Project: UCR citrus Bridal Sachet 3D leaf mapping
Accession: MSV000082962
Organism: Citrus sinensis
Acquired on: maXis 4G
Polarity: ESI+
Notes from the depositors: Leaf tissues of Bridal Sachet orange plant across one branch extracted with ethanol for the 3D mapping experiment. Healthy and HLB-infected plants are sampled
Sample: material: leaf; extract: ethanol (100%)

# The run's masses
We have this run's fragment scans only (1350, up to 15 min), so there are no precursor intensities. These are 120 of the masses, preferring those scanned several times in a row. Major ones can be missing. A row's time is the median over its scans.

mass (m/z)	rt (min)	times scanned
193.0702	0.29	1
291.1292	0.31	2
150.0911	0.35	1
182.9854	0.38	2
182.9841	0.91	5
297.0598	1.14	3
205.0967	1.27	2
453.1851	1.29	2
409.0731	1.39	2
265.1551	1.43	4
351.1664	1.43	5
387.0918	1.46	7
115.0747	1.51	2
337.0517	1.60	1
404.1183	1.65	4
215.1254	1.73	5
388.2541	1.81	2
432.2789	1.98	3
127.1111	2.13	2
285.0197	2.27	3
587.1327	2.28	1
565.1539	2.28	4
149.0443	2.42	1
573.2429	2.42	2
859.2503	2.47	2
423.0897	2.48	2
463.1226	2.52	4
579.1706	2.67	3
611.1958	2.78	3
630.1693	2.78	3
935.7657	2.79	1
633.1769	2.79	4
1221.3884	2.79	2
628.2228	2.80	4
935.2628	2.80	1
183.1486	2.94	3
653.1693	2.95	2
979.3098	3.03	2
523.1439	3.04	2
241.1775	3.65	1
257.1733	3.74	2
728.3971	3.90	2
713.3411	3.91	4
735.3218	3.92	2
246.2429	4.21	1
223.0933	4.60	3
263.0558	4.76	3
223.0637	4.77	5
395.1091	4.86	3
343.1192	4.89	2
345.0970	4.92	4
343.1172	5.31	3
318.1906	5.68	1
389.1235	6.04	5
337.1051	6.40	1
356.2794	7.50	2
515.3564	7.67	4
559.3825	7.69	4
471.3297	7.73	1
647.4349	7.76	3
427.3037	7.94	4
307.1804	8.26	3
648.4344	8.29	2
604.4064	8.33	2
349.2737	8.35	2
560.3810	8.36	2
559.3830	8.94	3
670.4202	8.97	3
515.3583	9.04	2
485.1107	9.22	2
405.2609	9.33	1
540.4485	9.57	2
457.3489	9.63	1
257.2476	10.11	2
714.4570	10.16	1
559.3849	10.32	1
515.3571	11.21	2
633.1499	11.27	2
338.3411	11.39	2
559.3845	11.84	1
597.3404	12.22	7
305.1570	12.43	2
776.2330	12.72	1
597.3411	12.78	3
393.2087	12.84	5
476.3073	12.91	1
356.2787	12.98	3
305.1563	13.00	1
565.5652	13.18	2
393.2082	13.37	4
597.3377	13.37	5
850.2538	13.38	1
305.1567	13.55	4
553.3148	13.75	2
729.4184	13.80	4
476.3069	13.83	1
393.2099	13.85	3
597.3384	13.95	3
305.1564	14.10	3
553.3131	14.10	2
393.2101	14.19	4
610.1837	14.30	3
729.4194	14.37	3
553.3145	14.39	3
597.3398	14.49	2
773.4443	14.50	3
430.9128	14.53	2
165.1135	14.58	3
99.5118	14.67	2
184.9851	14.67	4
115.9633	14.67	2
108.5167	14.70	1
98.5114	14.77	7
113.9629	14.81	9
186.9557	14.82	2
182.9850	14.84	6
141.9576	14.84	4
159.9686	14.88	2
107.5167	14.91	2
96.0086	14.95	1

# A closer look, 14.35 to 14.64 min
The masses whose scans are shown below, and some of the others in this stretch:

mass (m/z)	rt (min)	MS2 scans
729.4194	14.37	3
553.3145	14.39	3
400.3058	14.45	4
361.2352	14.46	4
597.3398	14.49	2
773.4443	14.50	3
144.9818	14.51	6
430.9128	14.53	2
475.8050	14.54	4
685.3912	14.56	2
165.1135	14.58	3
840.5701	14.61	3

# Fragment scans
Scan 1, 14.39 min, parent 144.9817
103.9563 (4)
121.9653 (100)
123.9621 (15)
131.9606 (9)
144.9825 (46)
Likely inorganic or metal-containing ion. Estimated probability 0.80.

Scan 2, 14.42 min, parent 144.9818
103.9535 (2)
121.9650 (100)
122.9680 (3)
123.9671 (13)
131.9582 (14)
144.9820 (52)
Likely inorganic or metal-containing ion. Estimated probability 0.80.

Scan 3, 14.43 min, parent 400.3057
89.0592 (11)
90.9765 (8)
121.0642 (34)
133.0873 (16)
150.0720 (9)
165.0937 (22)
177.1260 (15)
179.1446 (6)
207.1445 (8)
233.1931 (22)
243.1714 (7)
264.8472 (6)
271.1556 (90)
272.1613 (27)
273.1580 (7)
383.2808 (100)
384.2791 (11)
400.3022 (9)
[M+NH4]+ of C22H38O5; best candidate, uncertain: Triton X-45(n=4), CC(C)(C)CC(C)(C)c1ccc(OCCOCCOCCOCCO)cc1. Estimated probability 0.68. Class: Benzene and substituted derivatives.
Assigned peaks: 121.0642 C8H9O+; 177.1260 C12H17O+; 271.1556 C14H23O5+ (C8H19N lost); 383.2808 C22H39O5+ (NH3 lost); 400.3022 precursor
Structure candidates for C22H38O5 [M+NH4]+, most likely first: Triton X-45(n=4), CC(C)(C)CC(C)(C)c1ccc(OCCOCCOCCOCCO)cc1 (0.68); none of these (0.32)

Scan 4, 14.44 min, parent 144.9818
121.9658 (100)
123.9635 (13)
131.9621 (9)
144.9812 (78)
Likely inorganic or metal-containing ion. Estimated probability 0.80.

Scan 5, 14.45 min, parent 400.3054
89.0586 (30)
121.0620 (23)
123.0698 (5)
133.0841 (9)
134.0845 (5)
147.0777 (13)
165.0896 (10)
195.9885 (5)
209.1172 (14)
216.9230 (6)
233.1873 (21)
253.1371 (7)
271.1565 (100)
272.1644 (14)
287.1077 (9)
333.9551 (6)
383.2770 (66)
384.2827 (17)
Composition C22H42NO5+; not identified further. A better scan would help confirm this.

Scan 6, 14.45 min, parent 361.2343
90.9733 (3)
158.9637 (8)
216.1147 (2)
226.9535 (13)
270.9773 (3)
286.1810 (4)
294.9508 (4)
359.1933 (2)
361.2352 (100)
Ion formula probably C20H34NaO4+. A better scan would help confirm this.

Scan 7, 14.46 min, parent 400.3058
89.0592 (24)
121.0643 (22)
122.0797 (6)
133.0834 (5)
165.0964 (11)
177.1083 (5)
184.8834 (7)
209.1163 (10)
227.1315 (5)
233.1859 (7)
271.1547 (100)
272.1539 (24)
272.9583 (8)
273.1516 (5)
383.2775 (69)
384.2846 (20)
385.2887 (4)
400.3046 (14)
[M+NH4]+ of C22H38O5; best candidate, uncertain: Triton X-45(n=4), CC(C)(C)CC(C)(C)c1ccc(OCCOCCOCCOCCO)cc1. Estimated probability 0.66. Class: Benzene and substituted derivatives.
Assigned peaks: 121.0643 C8H9O+; 209.1163 C12H17O3+; 271.1547 C14H23O5+ (C8H19N lost); 383.2775 C22H39O5+ (NH3 lost); 400.3046 precursor
Structure candidates for C22H38O5 [M+NH4]+, most likely first: Triton X-45(n=4), CC(C)(C)CC(C)(C)c1ccc(OCCOCCOCCOCCO)cc1 (0.66); CCCCCC(C)(C)c1ccc(OCCOCCOCCOCCO)cc1 (0.03); none of these (0.31)

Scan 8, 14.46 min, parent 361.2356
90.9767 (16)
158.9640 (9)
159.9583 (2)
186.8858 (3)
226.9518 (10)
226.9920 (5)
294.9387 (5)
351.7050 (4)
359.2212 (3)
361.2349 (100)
Ion formula probably C20H34NaO4+. A better scan would help confirm this.

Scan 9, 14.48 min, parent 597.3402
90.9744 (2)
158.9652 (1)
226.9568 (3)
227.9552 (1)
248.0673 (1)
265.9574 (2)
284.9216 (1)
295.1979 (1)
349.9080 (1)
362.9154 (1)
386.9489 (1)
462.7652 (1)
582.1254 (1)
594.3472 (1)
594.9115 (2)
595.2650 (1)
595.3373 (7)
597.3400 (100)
Composition C30H54KO9+; not identified further. This ion alone may not settle the call.

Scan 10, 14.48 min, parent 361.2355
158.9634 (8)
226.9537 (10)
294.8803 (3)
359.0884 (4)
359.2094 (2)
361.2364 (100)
Ion formula probably C20H34NaO4+. A better scan would help confirm this.

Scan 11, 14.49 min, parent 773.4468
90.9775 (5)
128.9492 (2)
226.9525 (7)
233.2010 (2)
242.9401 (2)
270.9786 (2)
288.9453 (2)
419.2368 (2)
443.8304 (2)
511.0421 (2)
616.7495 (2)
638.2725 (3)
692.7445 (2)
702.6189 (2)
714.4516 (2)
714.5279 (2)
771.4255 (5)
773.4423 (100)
Ion formula probably C41H66NaO12+. A better scan would help confirm this.

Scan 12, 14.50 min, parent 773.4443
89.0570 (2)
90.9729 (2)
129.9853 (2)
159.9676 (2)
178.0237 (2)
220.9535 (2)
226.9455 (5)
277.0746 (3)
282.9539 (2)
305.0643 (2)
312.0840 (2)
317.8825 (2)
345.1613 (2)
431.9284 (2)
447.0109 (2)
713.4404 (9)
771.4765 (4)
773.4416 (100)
Ion formula probably C41H66NaO12+. A better scan would help confirm this.

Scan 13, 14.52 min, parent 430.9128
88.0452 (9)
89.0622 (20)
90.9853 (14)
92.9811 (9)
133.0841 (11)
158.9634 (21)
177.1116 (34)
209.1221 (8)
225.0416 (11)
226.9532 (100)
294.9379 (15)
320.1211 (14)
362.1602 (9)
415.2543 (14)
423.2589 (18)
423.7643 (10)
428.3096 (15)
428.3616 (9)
Likely salt cluster ion. A better scan would help confirm this. Estimated probability 0.78.

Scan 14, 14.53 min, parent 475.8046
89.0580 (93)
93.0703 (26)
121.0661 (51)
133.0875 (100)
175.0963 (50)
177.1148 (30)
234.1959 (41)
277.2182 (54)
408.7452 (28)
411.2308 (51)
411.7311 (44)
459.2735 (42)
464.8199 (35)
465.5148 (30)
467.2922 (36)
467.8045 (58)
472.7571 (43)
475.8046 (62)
Fragments with one fitting formula: 93.0703 C7H9+, 89.0580 C4H9O2+.

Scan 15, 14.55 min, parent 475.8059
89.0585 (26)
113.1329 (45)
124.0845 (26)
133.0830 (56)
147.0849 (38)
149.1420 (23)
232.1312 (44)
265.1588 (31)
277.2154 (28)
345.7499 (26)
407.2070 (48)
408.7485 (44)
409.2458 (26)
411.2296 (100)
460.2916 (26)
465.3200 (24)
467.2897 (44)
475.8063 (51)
Fragments with one fitting formula: 113.1329 C8H17+, 89.0585 C4H9O2+.

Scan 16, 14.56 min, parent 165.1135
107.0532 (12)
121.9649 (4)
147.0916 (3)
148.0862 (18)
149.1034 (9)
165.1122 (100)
C8H13N4+; most likely C8H12N4 as [M+H]+. No structure assigned.

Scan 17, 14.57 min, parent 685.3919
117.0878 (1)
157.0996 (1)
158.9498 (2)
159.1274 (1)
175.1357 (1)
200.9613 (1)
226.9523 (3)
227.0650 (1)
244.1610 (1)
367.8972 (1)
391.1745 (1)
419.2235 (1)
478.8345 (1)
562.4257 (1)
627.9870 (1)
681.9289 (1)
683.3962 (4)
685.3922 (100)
Composition C34H62KO11+; not identified further. This ion alone may not settle the call.

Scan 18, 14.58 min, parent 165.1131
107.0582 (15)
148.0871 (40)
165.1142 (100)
C8H13N4+; most likely C8H12N4 as [M+H]+. No structure assigned. Estimated probability 0.94.
Assigned peaks: 148.0871 C8H10N3+ (NH3 lost); 165.1142 precursor
Structure candidates for C8H12N4 [M+H]+, most likely first: N'-(4-hydrazinylphenyl)ethanimidamide, CC(N)=Nc1ccc(NN)cc1 (0.11); none of these (0.89)

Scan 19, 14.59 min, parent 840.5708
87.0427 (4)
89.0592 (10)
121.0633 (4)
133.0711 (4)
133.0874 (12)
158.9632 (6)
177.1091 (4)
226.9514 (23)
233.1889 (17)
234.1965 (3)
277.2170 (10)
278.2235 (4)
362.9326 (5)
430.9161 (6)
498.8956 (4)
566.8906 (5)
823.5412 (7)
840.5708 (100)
Ion formula probably C42H82NO15+. A better scan would help confirm this. Estimated probability 0.90.
Assigned peaks: 87.0427 C4H7O2+; 89.0592 C4H9O2+; 121.0633 C8H9O+; 277.2170 C18H29O2+; 823.5412 C42H79O15+ (NH3 lost); 840.5708 precursor

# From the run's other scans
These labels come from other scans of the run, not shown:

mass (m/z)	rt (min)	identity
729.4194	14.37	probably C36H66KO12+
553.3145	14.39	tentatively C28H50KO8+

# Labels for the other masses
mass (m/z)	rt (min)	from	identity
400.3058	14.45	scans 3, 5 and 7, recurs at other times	tentatively Triton X-45(n=4), C22H38O5 [M+NH4]+, usually a lab contaminant (perhaps background, or a peak's tail)
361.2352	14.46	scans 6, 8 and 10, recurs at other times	tentatively C20H34NaO4+ (perhaps background, or a peak's tail)
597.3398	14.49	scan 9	probably C30H54KO9+
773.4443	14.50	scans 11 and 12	tentatively C41H66NaO12+
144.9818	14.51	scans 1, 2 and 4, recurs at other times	probably an inorganic or metal-containing ion (perhaps background, or a peak's tail)
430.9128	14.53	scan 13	probably a salt cluster ion
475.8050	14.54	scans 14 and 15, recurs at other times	unlabelled (perhaps background, or a peak's tail)
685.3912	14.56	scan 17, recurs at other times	probably C34H62KO11+ (perhaps background, or a peak's tail)
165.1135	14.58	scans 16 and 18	probably C8H12N4 [M+H]+
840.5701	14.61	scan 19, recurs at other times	tentatively C42H82NO15+ (perhaps background, or a peak's tail)